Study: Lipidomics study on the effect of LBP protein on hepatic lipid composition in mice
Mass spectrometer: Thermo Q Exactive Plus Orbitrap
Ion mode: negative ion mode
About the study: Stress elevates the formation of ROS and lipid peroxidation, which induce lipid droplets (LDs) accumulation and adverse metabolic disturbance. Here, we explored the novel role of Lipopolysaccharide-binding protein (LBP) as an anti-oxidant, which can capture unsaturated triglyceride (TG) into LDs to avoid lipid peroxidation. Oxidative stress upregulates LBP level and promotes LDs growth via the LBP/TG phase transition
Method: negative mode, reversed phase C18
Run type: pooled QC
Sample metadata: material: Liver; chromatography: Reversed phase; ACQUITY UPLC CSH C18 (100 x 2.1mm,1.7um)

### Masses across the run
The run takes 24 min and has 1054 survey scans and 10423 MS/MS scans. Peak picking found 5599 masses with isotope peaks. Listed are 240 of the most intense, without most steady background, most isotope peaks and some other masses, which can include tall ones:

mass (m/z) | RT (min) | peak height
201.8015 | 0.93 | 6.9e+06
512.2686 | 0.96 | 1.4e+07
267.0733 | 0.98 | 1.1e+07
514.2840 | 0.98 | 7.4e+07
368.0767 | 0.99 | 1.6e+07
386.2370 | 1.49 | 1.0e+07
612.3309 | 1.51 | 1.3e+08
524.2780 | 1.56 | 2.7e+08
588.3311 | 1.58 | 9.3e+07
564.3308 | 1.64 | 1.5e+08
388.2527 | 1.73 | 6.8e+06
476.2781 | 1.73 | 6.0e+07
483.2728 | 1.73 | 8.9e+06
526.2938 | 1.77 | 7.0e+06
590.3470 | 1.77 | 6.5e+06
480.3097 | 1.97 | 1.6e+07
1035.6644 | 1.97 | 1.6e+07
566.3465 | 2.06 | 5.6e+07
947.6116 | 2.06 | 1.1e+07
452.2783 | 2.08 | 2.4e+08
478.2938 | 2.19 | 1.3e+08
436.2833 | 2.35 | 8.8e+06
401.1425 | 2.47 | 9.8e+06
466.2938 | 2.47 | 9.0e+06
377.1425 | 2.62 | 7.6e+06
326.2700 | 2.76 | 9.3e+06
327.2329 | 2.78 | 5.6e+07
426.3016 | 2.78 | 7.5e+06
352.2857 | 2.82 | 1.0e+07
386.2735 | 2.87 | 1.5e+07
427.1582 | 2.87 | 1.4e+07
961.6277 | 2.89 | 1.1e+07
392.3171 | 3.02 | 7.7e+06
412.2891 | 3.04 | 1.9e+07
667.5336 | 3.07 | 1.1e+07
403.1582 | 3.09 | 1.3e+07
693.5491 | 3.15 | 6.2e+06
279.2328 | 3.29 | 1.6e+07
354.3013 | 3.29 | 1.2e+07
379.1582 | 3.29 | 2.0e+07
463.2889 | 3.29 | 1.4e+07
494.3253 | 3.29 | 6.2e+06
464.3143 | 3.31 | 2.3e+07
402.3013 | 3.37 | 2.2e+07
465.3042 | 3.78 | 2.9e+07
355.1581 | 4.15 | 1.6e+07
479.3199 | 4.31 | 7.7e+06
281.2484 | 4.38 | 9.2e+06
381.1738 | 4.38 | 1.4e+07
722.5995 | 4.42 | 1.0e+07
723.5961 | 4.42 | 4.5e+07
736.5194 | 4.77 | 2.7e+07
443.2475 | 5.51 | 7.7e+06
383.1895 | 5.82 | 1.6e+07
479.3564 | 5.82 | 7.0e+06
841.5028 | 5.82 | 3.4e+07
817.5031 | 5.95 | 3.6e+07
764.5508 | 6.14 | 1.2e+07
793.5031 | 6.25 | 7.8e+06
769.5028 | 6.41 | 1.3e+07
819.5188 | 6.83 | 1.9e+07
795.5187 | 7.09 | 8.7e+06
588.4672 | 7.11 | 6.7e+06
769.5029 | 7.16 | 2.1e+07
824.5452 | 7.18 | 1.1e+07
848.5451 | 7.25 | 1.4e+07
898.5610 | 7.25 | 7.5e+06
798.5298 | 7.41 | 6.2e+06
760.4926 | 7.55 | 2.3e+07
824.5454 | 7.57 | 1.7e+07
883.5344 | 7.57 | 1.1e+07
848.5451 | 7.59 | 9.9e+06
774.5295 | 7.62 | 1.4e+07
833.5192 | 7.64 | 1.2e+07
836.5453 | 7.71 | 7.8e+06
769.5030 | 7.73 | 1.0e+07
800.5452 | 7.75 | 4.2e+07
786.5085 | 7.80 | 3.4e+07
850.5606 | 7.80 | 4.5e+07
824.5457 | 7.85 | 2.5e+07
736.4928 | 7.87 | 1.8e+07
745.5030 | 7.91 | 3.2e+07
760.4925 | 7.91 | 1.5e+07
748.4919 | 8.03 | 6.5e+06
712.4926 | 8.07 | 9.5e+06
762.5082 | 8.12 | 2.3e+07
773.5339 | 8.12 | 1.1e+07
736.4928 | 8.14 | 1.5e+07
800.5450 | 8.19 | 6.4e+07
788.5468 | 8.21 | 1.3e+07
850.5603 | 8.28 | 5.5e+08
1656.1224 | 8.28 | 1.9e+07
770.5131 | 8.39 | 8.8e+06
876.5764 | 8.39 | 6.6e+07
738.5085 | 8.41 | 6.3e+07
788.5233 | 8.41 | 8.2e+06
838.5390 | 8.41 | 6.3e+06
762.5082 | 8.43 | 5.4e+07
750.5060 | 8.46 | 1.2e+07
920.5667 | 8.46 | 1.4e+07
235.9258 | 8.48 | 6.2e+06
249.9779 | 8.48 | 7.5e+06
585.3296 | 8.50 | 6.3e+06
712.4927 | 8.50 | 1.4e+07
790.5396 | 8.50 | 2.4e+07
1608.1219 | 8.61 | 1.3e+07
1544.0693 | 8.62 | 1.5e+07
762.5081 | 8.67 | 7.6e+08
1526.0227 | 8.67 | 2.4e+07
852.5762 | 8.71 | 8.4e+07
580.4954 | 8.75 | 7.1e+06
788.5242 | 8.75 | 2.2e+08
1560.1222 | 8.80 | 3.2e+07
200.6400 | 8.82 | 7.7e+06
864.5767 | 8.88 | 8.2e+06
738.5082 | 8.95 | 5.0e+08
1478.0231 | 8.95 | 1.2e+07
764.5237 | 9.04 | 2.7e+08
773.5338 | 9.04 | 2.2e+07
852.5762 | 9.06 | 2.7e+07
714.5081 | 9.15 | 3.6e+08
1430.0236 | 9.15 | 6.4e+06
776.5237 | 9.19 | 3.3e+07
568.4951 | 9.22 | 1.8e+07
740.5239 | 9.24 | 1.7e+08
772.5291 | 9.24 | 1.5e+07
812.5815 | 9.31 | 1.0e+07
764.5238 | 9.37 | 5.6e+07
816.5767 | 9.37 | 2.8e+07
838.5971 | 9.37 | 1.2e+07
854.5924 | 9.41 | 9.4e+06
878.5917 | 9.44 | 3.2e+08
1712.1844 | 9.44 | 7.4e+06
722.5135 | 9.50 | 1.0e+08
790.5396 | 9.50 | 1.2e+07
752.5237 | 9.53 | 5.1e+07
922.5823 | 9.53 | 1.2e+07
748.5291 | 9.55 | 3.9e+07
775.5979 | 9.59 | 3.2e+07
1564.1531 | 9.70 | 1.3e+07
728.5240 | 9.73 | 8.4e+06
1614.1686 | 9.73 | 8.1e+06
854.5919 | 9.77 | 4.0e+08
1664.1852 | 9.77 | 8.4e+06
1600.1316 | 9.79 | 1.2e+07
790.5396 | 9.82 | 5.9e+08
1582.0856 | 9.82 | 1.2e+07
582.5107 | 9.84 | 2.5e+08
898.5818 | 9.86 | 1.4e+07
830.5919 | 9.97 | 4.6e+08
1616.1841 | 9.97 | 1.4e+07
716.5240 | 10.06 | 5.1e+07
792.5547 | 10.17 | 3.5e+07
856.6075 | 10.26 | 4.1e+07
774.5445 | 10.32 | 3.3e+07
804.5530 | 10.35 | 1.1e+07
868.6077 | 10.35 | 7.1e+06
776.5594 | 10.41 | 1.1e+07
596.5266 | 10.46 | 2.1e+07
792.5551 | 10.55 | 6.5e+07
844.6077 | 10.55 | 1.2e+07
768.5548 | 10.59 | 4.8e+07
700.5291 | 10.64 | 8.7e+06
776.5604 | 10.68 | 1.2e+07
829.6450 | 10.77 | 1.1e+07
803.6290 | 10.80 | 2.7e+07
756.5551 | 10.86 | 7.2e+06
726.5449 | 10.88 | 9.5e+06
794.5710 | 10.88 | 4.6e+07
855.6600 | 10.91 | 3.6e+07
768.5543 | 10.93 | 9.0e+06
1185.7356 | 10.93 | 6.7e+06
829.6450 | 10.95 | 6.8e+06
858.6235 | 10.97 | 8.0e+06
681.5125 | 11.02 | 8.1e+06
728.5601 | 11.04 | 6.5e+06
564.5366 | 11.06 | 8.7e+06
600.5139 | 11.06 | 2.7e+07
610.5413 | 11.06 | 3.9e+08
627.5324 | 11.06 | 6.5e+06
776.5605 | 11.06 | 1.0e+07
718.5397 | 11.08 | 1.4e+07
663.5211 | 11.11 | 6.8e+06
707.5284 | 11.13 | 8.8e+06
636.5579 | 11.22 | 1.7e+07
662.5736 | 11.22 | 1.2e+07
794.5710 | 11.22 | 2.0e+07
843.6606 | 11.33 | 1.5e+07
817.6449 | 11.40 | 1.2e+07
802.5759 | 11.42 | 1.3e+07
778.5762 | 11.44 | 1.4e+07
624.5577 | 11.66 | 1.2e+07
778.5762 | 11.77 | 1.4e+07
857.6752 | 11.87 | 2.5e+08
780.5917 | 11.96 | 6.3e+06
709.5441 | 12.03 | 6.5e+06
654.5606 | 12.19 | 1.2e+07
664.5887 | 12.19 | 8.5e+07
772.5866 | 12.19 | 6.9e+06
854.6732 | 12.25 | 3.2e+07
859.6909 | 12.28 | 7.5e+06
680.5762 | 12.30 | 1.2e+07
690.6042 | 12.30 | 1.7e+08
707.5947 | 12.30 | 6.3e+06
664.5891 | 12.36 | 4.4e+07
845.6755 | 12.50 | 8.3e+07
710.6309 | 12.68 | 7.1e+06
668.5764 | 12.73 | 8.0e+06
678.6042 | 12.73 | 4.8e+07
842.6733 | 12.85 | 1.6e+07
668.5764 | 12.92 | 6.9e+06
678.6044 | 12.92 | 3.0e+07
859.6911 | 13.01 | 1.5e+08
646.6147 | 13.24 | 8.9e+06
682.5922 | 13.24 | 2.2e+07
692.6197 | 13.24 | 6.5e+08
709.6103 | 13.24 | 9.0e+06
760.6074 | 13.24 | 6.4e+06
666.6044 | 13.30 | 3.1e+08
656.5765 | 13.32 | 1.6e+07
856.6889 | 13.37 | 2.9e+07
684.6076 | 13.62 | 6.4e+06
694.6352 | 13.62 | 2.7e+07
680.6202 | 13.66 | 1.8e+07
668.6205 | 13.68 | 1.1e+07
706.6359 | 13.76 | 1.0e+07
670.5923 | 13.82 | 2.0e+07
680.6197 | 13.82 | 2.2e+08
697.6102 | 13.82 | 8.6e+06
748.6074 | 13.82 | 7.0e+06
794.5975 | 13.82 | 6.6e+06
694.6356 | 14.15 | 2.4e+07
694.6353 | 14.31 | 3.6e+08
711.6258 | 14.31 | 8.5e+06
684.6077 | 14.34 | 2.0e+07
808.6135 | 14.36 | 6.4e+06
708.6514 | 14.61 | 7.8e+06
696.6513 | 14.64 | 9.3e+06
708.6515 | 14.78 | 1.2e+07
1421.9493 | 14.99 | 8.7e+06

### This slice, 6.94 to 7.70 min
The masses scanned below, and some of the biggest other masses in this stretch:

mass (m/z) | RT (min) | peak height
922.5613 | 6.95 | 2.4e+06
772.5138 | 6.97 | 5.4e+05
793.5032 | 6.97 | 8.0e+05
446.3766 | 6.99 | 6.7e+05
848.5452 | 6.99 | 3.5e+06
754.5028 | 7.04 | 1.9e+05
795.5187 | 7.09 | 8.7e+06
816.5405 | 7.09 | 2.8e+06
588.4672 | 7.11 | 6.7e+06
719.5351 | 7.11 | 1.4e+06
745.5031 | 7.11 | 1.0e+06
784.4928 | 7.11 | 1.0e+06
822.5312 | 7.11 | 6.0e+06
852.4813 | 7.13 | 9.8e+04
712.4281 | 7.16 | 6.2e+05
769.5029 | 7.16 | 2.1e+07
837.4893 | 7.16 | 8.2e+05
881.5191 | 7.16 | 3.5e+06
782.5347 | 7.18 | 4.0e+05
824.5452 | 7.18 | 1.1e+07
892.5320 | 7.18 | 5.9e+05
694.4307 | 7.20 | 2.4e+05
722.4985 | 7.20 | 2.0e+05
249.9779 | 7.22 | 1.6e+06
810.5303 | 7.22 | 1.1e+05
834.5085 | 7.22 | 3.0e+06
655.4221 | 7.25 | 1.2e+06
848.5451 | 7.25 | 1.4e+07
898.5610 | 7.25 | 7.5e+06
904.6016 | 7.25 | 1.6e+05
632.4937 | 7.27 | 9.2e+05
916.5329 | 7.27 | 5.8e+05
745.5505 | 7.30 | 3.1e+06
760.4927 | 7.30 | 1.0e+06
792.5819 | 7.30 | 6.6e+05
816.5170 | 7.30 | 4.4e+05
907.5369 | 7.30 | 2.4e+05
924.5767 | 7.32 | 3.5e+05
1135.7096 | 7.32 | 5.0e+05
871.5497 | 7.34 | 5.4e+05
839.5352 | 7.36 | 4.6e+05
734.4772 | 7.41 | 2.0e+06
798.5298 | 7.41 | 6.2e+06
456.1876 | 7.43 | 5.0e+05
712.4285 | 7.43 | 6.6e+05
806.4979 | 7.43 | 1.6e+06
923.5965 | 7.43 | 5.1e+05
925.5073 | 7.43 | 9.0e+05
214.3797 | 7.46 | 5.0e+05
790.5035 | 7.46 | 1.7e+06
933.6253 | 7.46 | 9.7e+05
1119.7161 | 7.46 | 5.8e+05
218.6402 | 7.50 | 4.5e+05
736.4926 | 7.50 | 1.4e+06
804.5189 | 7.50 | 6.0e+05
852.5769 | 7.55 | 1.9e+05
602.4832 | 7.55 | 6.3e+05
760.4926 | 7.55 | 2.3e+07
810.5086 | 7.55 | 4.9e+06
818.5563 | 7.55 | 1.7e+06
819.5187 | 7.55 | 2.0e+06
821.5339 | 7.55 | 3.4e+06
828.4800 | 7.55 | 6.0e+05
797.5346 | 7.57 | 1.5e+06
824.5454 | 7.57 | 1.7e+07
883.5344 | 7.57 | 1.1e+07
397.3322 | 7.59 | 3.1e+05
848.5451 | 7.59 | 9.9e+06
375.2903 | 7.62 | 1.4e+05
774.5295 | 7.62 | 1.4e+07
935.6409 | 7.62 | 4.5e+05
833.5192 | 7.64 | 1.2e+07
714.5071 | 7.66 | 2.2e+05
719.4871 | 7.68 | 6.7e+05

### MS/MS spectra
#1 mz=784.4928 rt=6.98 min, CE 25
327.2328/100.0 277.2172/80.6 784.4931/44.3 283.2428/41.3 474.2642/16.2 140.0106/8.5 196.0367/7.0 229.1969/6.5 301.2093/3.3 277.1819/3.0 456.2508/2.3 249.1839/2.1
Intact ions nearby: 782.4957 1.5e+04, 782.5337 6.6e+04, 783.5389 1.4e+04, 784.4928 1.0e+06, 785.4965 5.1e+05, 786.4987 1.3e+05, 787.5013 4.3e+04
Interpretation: The fragments point to phosphatidylethanolamine: PE 18:3_22:6, C45H72NO8P, [M-H]-. Double-bond positions are not determined.
Fragment ions:
- m/z 229.1969 C17H25-
- m/z 277.2172 C18H29O2-
- m/z 283.2428 C21H31-
- m/z 327.2328 C22H31O2-
- m/z 474.2642 C30H36NO4-
- m/z 784.4931 C45H71NO8P- precursor

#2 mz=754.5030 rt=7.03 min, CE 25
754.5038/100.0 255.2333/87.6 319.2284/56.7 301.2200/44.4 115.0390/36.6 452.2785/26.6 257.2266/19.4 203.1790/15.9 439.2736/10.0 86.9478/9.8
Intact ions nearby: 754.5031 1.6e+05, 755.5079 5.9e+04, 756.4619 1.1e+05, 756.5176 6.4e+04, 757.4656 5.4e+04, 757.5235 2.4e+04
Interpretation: Composition C41H73NO9P-; not identified further.
Fragment ions:
- m/z 255.2333 C16H31O2-
- m/z 257.2266 C19H29-
- m/z 319.2284 C20H31O3-
- m/z 452.2785 C21H43NO7P-
- m/z 754.5038 C41H73NO9P- precursor

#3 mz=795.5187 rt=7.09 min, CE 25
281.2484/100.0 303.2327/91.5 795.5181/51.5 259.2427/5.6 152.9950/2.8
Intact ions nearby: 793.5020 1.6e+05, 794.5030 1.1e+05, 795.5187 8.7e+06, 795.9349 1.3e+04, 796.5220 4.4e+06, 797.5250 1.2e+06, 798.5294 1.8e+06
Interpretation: [M-H]- of PG 18:1_20:4, C44H77O10P (rule-based lipid annotation). Double-bond positions are not determined.
Fragment ions:
- m/z 259.2427 C19H31-
- m/z 281.2484 C18H33O2-
- m/z 303.2327 C20H31O2-
- m/z 795.5181 C44H76O10P- precursor

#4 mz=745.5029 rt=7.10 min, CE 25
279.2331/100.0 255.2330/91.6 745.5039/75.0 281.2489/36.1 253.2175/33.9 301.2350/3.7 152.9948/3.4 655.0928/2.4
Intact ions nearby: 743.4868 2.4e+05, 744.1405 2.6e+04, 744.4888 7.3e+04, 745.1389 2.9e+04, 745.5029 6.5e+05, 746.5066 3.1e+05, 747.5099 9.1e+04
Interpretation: Fragments are those of a phosphatidylglycerol (or its isomer BMP). Mass fits PG 34:2, C40H75O10P, as [M-H]-. Sum composition; the individual chains are not resolved.
Fragment ions:
- m/z 253.2175 C16H29O2-
- m/z 255.2330 C16H31O2-
- m/z 279.2331 C18H31O2-
- m/z 281.2489 C18H33O2-
- m/z 745.5039 C40H74O10P- precursor

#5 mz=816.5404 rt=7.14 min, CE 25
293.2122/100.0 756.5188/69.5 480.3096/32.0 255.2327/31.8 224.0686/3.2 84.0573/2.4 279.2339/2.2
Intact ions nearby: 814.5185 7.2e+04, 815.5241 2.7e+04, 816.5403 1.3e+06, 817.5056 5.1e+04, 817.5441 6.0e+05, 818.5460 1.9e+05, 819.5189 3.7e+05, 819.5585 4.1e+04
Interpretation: C43H79NO11P-; most likely C42H78NO9P as [M+HCOO]-. No structure assigned. Likely class: Glycerophospholipids.
Fragment ions:
- m/z 255.2327 C16H31O2-
- m/z 293.2122 C18H29O3-
- m/z 480.3096 C23H47NO7P-
- m/z 756.5188 C41H75NO9P- (loss of C2H4O2)

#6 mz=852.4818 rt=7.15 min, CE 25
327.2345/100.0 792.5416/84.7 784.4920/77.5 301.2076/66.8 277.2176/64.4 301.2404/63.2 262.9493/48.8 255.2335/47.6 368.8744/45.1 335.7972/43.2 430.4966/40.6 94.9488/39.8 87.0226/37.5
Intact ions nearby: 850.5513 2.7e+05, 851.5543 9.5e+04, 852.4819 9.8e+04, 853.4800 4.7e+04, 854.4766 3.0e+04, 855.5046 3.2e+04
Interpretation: Elutes with scan 1, and the two masses fit one molecule, C45H72NO8P, as [M-H]- there and [M-H+HCOONa]- here. Without that clue: Ion formula probably C48H71NO10P-. The call may need more than this one scan.

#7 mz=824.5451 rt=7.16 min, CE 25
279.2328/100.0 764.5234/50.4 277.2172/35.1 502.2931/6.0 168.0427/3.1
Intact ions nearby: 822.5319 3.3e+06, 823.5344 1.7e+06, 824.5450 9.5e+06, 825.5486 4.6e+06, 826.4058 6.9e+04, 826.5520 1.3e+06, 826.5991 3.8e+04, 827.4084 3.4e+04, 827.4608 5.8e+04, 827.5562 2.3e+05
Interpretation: Lipid: PC 18:2_18:3 (C44H78NO8P, [M+HCOO]-). Chain lengths come from the fragments; sn-positions and double-bond positions are open.
Fragment ions:
- m/z 277.2172 C18H29O2-
- m/z 279.2328 C18H31O2-
- m/z 502.2931 C25H45NO7P-
- m/z 764.5234 C43H75NO8P- (loss of C2H4O2)

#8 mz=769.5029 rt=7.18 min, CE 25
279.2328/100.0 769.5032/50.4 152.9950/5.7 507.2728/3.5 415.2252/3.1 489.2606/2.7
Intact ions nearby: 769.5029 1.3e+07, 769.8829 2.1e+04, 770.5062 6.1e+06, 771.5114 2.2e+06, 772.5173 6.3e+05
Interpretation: Fragments are those of a phosphatidylglycerol (or its isomer BMP). Mass fits PG 18:2_18:2, C42H75O10P, as [M-H]-. Double-bond positions are not determined.
Fragment ions:
- m/z 152.9950 C3H6O5P-
- m/z 279.2328 C18H31O2-
- m/z 769.5032 C42H74O10P- precursor

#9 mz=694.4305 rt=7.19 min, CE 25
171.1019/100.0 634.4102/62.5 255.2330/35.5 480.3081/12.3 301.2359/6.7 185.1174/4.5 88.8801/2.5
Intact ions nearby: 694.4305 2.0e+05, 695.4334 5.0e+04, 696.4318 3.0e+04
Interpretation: [M+HCOO]- of PC 25:1;O, C33H64NO9P.
Fragment ions:
- m/z 171.1019 C9H15O3-
- m/z 185.1174 C10H17O3-
- m/z 255.2330 C16H31O2-
- m/z 480.3081 C23H47NO7P-
- m/z 634.4102 C32H61NO9P- (loss of C2H4O2)

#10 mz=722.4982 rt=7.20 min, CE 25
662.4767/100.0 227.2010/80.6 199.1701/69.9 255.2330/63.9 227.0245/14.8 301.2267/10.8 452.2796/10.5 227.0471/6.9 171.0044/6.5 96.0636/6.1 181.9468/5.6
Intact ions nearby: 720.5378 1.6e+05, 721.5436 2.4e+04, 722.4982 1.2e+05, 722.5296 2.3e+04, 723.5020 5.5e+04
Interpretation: Fragments are those of a phosphatidylcholine. Mass fits PC 28:0, C36H72NO8P, as [M+HCOO]-. Sum composition; the individual chains are not resolved.
Fragment ions:
- m/z 199.1701 C12H23O2-
- m/z 227.0471 C10H12O4P-
- m/z 227.2010 C14H27O2-
- m/z 255.2330 C16H31O2-
- m/z 662.4767 C35H69NO8P- (loss of C2H4O2)

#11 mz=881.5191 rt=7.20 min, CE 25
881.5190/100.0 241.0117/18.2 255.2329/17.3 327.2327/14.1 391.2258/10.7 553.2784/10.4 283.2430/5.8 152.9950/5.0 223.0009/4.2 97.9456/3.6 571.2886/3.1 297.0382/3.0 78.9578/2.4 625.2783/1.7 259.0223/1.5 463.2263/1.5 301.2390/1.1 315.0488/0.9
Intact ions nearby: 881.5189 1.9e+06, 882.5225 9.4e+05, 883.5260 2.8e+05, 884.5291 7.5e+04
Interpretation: The fragments point to phosphatidylinositol: PI 16:0_22:6, C47H79O13P, [M-H]-.
Fragment ions:
- m/z 152.9950 C3H6O5P-
- m/z 223.0009 C6H8O7P-
- m/z 241.0117 C6H10O8P-
- m/z 255.2329 C16H31O2-
- m/z 259.0223 C6H12O9P-
- m/z 283.2430 C21H31-
- m/z 297.0382 C9H14O9P-
- m/z 301.2390 C17H33O4-
- m/z 315.0488 C9H16O10P-
- m/z 327.2327 C22H31O2-
- m/z 391.2258 C19H36O6P-
- m/z 553.2784 C25H46O11P-
- m/z 571.2886 C25H48O12P-
- m/z 625.2783 C31H46O11P-
- m/z 881.5190 C47H78O13P- precursor

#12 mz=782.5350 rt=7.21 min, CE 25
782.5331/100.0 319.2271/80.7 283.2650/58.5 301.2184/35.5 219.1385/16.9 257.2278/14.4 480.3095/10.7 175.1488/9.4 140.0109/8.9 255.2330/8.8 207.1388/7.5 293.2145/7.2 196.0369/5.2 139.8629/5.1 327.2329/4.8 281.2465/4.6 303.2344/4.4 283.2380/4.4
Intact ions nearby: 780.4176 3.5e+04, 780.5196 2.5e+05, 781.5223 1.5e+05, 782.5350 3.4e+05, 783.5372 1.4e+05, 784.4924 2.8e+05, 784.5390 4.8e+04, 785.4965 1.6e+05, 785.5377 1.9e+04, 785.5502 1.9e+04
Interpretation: C43H77NO9P-; most likely C43H78NO9P as [M-H]-. No structure assigned.
Fragment ions:
- m/z 140.0109 C2H7NO4P-
- m/z 175.1488 C13H19-
- m/z 196.0369 C5H11NO5P-
- m/z 207.1388 C13H19O2-
- m/z 219.1385 C14H19O2-
- m/z 255.2330 C16H31O2-
- m/z 257.2278 C19H29-
- m/z 283.2650 C18H35O2-
- m/z 319.2271 C20H31O3-
- m/z 327.2329 C22H31O2-
- m/z 480.3095 C23H47NO7P-
- m/z 782.5331 C43H77NO9P- precursor

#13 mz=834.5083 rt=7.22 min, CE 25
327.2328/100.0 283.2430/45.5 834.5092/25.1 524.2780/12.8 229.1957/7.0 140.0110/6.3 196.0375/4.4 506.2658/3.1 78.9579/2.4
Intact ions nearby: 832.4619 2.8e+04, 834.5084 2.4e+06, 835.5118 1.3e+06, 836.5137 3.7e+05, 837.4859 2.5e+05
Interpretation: phosphatidylethanolamine; PE 22:6_22:6; C49H74NO8P; [M-H]-.
Fragment ions:
- m/z 140.0110 C2H7NO4P-
- m/z 196.0375 C5H11NO5P-
- m/z 229.1957 C17H25-
- m/z 283.2430 C21H31-
- m/z 327.2328 C22H31O2-
- m/z 524.2780 C27H43NO7P-
- m/z 834.5092 C49H73NO8P- precursor

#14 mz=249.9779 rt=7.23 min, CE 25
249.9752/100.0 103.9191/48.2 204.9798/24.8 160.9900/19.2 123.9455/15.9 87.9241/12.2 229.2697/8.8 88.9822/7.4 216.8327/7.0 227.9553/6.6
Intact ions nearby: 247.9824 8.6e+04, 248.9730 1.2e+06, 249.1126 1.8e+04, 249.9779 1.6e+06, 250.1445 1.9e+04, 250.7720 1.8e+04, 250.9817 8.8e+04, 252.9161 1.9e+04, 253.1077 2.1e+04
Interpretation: Reads as inorganic or metal-containing ion.

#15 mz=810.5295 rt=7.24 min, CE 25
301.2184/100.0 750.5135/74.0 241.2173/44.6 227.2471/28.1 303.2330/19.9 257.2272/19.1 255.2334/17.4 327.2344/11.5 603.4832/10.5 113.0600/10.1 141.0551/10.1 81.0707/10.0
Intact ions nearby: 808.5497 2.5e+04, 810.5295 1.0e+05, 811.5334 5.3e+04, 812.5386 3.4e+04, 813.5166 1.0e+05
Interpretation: Composition C44H77NO10P-; not identified further.

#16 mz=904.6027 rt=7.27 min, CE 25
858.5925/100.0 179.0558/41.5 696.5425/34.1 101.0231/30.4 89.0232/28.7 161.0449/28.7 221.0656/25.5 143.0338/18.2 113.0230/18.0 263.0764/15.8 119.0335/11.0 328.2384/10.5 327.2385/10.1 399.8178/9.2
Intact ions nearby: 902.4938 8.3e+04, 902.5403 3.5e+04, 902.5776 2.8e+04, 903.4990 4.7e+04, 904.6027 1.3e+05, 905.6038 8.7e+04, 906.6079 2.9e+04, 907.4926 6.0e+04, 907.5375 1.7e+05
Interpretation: C47H86NO15-; most likely C46H85NO13 as [M+HCOO]-. No structure assigned. Likely class: Sphingolipids.
Fragment ions:
- m/z 161.0449 C6H9O5-
- m/z 179.0558 C6H11O6-
- m/z 221.0656 C8H13O7-
- m/z 263.0764 C10H15O8-
- m/z 696.5425 C40H74NO8-
- m/z 858.5925 C46H84NO13- (loss of CH2O2)

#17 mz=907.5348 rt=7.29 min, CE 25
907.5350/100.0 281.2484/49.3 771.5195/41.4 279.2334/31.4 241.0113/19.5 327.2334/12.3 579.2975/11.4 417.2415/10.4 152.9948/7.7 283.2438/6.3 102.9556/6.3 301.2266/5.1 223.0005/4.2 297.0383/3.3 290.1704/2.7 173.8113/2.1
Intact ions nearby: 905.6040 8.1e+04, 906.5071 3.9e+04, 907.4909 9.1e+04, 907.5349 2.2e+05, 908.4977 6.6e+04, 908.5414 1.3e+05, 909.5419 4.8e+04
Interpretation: phosphatidylinositol; PI 18:1_22:6; C49H81O13P; [M-H]-. Chain lengths come from the fragments; sn-positions and double-bond positions are open.
Fragment ions:
- m/z 152.9948 C3H6O5P-
- m/z 223.0005 C6H8O7P-
- m/z 241.0113 C6H10O8P-
- m/z 279.2334 C18H31O2-
- m/z 281.2484 C18H33O2-
- m/z 283.2438 C21H31-
- m/z 297.0383 C9H14O9P-
- m/z 327.2334 C22H31O2-
- m/z 417.2415 C21H38O6P-
- m/z 771.5195 C42H76O10P- (loss of C7H4O3)
- m/z 907.5350 C49H80O13P- precursor

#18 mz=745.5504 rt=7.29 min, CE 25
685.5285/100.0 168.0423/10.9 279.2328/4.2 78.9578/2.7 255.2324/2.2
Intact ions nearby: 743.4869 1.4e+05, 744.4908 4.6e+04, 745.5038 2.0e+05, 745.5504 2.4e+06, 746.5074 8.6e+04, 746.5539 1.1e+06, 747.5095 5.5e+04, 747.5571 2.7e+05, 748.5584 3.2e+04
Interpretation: Fragments are those of a sphingomyelin. Mass fits SM 34:2;O2, C39H77N2O6P, as [M+HCOO]-.
Fragment ions:
- m/z 168.0423 C4H11NO4P-
- m/z 279.2328 C18H31O2-
- m/z 685.5285 C38H74N2O6P- (loss of C2H4O2)

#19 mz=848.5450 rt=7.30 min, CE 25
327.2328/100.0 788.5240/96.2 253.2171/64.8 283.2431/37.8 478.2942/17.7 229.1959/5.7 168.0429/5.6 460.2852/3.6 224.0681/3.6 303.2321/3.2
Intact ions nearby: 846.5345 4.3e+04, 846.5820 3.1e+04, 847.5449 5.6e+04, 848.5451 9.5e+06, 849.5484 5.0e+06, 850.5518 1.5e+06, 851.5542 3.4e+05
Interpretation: Level 3: PC 16:1_22:6 | C46H78NO8P | [M+HCOO]-. Double-bond positions are not determined.
Fragment ions:
- m/z 168.0429 C4H11NO4P-
- m/z 229.1959 C17H25-
- m/z 253.2171 C16H29O2-
- m/z 283.2431 C21H31-
- m/z 327.2328 C22H31O2-
- m/z 478.2942 C23H45NO7P-
- m/z 788.5240 C45H75NO8P- (loss of C2H4O2)

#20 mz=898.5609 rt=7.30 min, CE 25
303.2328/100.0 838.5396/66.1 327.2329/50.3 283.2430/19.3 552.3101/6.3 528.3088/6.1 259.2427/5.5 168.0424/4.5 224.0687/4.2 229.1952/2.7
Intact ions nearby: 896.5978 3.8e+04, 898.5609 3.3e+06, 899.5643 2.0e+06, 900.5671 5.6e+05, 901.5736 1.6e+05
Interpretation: [M+HCOO]- of PC 20:4_22:6, C50H80NO8P (rule-based lipid annotation). Double-bond positions are not determined.
Fragment ions:
- m/z 168.0424 C4H11NO4P-
- m/z 224.0687 C7H15NO5P-
- m/z 259.2427 C19H31-
- m/z 283.2430 C21H31-
- m/z 303.2328 C20H31O2-
- m/z 327.2329 C22H31O2-
- m/z 528.3088 C27H47NO7P-
- m/z 552.3101 C29H47NO7P-
- m/z 838.5396 C49H77NO8P- (loss of C2H4O2)

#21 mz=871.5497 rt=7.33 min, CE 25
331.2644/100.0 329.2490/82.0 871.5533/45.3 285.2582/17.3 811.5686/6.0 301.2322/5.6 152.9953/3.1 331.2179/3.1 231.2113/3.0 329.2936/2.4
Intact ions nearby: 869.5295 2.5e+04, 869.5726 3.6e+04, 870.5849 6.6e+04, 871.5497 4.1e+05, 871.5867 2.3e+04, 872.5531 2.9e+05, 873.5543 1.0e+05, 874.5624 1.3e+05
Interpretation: The fragments point to phosphatidylglycerol (or its isomer BMP): PG 22:4_22:5, C50H81O10P, [M-H]-.
Fragment ions:
- m/z 285.2582 C21H33-
- m/z 329.2490 C22H33O2-
- m/z 331.2644 C22H35O2-
- m/z 871.5533 C50H80O10P- precursor

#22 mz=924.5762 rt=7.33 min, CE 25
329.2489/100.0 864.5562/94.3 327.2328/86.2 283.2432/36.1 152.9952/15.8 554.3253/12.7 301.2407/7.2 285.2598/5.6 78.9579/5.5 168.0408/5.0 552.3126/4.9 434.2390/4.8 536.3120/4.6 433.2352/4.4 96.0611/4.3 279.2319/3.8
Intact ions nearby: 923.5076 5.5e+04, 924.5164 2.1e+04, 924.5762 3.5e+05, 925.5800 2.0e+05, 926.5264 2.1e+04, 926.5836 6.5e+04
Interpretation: Lipid: PC 22:5_22:6 (C52H82NO8P, [M+HCOO]-). Chain lengths come from the fragments; sn-positions and double-bond positions are open.
Fragment ions:
- m/z 152.9952 C3H6O5P-
- m/z 283.2432 C21H31-
- m/z 327.2328 C22H31O2-
- m/z 329.2489 C22H33O2-
- m/z 433.2352 C21H38O7P-
- m/z 554.3253 C29H49NO7P-
- m/z 864.5562 C51H79NO8P- (loss of C2H4O2)

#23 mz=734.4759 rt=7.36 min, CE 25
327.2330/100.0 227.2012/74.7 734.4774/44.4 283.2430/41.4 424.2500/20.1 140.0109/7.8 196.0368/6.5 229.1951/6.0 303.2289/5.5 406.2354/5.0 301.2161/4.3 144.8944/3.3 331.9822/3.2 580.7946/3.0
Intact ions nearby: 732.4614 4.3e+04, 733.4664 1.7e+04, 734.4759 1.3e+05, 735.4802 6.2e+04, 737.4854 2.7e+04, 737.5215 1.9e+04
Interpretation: phosphatidylethanolamine; PE 14:0_22:6; C41H70NO8P; [M-H]-.
Fragment ions:
- m/z 140.0109 C2H7NO4P-
- m/z 227.2012 C14H27O2-
- m/z 229.1951 C17H25-
- m/z 283.2430 C21H31-
- m/z 301.2161 C20H29O2-
- m/z 327.2330 C22H31O2-
- m/z 406.2354 C19H37NO6P-
- m/z 424.2500 C26H34NO4-
- m/z 734.4774 C41H69NO8P- precursor

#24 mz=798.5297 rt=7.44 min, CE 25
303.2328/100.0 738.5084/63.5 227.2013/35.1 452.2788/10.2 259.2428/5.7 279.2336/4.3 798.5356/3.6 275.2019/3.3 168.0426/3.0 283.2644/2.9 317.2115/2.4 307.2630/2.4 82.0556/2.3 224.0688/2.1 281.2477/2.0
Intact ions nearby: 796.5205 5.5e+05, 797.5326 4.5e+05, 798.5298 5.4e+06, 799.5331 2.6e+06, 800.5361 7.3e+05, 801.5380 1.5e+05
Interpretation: The fragments point to phosphatidylcholine: PC 14:0_20:4, C42H76NO8P, [M+HCOO]-. Chain lengths come from the fragments; sn-positions and double-bond positions are open.
Fragment ions:
- m/z 227.2013 C14H27O2-
- m/z 259.2428 C19H31-
- m/z 279.2336 C18H31O2-
- m/z 303.2328 C20H31O2-
- m/z 452.2788 C21H43NO7P-
- m/z 738.5084 C41H73NO8P- (loss of C2H4O2)
- m/z 798.5356 C43H77NO10P- precursor

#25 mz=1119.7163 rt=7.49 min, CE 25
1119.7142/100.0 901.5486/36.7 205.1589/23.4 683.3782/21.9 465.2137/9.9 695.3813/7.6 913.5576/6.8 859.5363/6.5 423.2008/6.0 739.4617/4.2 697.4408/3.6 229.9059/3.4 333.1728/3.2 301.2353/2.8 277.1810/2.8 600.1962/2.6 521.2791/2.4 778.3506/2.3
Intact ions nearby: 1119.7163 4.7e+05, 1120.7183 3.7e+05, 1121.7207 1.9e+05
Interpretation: C69H99O12-; most likely C69H100O12 as [M-H]-. No structure assigned.
Fragment ions:
- m/z 205.1589 C14H21O-
- m/z 277.1810 C17H25O3-
- m/z 465.2137 C24H33O9-
- m/z 683.3782 C39H55O10-
- m/z 695.3813 C40H55O10-
- m/z 739.4617 C40H67O12-
- m/z 859.5363 C52H75O10-
- m/z 901.5486 C54H77O11-
- m/z 1119.7142 C69H99O12- precursor

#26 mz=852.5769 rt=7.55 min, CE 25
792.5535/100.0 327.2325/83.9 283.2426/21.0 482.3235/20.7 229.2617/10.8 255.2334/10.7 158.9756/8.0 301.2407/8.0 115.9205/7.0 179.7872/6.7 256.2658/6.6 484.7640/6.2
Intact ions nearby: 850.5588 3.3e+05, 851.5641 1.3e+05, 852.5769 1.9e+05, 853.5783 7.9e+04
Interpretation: Likely the lipid PC 38:5 (C46H82NO8P, [M+HCOO]-).
Fragment ions:
- m/z 255.2334 C16H31O2-
- m/z 283.2426 C21H31-
- m/z 327.2325 C22H31O2-
- m/z 482.3235 C23H49NO7P-
- m/z 792.5535 C45H79NO8P- (loss of C2H4O2)

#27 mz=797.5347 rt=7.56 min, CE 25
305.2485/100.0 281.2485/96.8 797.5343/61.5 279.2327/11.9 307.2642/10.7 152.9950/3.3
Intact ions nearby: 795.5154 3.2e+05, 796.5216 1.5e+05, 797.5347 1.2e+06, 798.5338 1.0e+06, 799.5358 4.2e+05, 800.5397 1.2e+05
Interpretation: phosphatidylglycerol (or its isomer BMP); PG 18:1_20:3; C44H79O10P; [M-H]-.
Fragment ions:
- m/z 279.2327 C18H31O2-
- m/z 281.2485 C18H33O2-
- m/z 305.2485 C20H33O2-
- m/z 307.2642 C20H35O2-
- m/z 797.5343 C44H78O10P- precursor

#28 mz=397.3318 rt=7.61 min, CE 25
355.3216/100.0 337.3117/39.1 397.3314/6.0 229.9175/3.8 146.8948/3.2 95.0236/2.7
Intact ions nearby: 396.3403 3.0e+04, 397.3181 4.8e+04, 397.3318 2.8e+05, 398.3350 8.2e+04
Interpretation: Ion formula probably C24H45O4-.
Fragment ions:
- m/z 337.3117 C22H41O2- (loss of C2H4O2)
- m/z 355.3216 C22H43O3- (loss of C2H2O)
- m/z 397.3314 C24H45O4- precursor

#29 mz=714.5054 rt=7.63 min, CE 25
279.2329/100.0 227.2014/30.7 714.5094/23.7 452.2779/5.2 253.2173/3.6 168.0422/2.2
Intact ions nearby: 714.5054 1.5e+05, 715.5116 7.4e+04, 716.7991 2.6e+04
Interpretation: C39H73NO8P-; most likely C39H74NO8P as [M-H]-. No structure assigned. Likely class: Glycerophospholipids.
Candidates for C39H74NO8P [M-H]-, with the chance of each:
- CCCCCC=CCC=CCCCCCCCC(=O)OC(COC(=O)CCCCCCCCCCCCC)COP(=O)(O)OCCN(C)C: 0.26
- CCCCCC=CCC=CCCCCCCCC(=O)OCC(COP(=O)(O)OCCN(C)C)OC(=O)CCCCCCCCCCCCC: 0.22
- something else: 0.52
Fragment ions:
- m/z 227.2014 C14H27O2-
- m/z 279.2329 C18H31O2-
- m/z 452.2779 C21H43NO7P-
- m/z 714.5094 C39H73NO8P- precursor

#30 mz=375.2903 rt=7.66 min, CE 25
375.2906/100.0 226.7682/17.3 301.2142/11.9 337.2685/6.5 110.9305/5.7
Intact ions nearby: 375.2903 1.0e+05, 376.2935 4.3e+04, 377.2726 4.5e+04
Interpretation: Ion formula probably C24H39O3-.

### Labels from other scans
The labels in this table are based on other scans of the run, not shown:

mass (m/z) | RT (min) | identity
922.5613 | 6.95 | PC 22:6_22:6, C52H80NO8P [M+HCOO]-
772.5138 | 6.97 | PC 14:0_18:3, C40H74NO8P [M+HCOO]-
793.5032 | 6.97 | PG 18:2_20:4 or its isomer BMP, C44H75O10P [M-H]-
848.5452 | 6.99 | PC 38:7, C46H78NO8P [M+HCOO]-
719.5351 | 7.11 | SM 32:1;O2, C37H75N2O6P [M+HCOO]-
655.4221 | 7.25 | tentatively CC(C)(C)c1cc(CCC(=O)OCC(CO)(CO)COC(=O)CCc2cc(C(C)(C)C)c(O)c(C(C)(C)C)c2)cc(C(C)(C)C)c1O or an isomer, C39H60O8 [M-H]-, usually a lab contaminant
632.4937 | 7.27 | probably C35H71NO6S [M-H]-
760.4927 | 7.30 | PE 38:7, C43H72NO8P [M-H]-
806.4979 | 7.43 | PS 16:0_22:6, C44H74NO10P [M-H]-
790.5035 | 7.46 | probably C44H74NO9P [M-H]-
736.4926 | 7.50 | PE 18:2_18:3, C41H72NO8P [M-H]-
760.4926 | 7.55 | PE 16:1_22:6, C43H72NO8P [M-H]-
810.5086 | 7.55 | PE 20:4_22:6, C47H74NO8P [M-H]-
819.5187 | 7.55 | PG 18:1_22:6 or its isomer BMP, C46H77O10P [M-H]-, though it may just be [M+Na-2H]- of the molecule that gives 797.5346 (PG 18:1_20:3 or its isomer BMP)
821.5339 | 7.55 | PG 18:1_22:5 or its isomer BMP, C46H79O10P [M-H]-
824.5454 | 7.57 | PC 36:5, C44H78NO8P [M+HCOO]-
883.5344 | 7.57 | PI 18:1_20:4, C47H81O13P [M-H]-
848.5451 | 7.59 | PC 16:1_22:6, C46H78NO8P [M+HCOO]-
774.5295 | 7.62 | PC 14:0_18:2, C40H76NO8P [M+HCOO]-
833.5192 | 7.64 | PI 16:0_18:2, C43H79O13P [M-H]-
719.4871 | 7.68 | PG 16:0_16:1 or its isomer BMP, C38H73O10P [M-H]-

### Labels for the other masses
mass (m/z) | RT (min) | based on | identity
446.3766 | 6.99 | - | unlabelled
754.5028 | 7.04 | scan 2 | C41H73NO9P-
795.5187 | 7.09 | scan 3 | PG 18:1_20:4 or its isomer BMP, C44H77O10P [M-H]-
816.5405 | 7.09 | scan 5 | probably C42H78NO9P [M+HCOO]-
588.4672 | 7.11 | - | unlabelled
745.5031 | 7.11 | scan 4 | PG 34:2 or its isomer BMP, C40H75O10P [M-H]-
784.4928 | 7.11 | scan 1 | PE 18:3_22:6, C45H72NO8P [M-H]-
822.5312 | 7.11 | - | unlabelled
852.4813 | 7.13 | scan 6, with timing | tentatively C48H71NO10P-, though it may just be [M-H+HCOONa]- of the molecule that gives 784.4928 (PE 18:3_22:6)
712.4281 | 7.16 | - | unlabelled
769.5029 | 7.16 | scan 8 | PG 18:2_18:2 or its isomer BMP, C42H75O10P [M-H]-
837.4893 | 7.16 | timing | probably [M-H+HCOONa]- of the molecule that gives 769.5029 (PG 18:2_18:2 or its isomer BMP)
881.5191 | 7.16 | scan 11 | PI 16:0_22:6, C47H79O13P [M-H]-
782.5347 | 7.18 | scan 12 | probably C43H78NO9P [M-H]-
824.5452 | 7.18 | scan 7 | PC 18:2_18:3, C44H78NO8P [M+HCOO]-
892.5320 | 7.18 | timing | probably [M+HCOO+HCOONa]- of the molecule that gives 824.5452 (PC 18:2_18:3)
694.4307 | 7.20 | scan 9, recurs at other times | PC 25:1;O, C33H64NO9P [M+HCOO]- (perhaps background, or a peak's tail)
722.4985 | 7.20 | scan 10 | PC 28:0, C36H72NO8P [M+HCOO]-
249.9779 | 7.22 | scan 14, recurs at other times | probably an inorganic or metal-containing ion (perhaps background, or a peak's tail)
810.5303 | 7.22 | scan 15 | probably C44H77NO10P-
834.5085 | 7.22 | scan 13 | PE 22:6_22:6, C49H74NO8P [M-H]-
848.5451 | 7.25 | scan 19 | PC 16:1_22:6, C46H78NO8P [M+HCOO]-
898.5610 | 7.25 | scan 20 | PC 20:4_22:6, C50H80NO8P [M+HCOO]-
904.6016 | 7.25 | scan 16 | probably C46H85NO13 [M+HCOO]-
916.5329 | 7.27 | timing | probably [M+HCOO+HCOONa]- of the molecule that gives 848.5451 (PC 16:1_22:6)
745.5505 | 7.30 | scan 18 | SM 34:2;O2, C39H77N2O6P [M+HCOO]-
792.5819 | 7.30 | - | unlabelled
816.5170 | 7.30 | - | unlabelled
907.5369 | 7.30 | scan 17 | PI 18:1_22:6, C49H81O13P [M-H]-
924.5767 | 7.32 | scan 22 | PC 22:5_22:6, C52H82NO8P [M+HCOO]-
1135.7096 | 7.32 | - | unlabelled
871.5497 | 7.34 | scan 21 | PG 22:4_22:5 or its isomer BMP, C50H81O10P [M-H]-
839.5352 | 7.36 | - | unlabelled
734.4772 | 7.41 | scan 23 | PE 14:0_22:6, C41H70NO8P [M-H]-
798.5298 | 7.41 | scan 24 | PC 14:0_20:4, C42H76NO8P [M+HCOO]-
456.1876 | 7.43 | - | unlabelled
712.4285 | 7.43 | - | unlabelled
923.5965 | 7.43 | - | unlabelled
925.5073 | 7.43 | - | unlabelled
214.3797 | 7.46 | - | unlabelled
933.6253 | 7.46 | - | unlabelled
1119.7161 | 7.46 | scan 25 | probably C69H100O12 [M-H]-
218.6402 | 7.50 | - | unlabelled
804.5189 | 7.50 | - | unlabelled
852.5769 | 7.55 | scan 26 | likely PC 38:5, C46H82NO8P [M+HCOO]-
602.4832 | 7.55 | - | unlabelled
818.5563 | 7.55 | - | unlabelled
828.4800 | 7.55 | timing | probably [M-H+HCOONa]- of the molecule that gives 760.4926 (PE 16:1_22:6)
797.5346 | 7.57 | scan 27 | PG 18:1_20:3 or its isomer BMP, C44H79O10P [M-H]-
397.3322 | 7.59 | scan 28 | tentatively C24H45O4-
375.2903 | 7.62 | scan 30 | tentatively C24H39O3-
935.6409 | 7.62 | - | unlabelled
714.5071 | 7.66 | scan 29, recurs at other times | probably C39H74NO8P [M-H]- (perhaps background, or a peak's tail)

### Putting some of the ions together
- At 7.16 min, 2 masses probably come from one molecule, PG 18:2_18:2 or its isomer BMP (C42H75O10P): 769.5029 [M-H]- and 837.4893 [M-H+HCOONa]-.
- At 7.18 min, 2 masses probably come from one molecule, PC 18:2_18:3 (C44H78NO8P): 824.5452 [M+HCOO]- and 892.5320 [M+HCOO+HCOONa]-.
- At 7.25 min, 2 masses probably come from one molecule, PC 16:1_22:6 (C46H78NO8P): 848.5451 [M+HCOO]- and 916.5329 [M+HCOO+HCOONa]-.
- At 7.55 min, 2 masses probably come from one molecule, PE 16:1_22:6 (C43H72NO8P): 760.4926 [M-H]- and 828.4800 [M-H+HCOONa]-.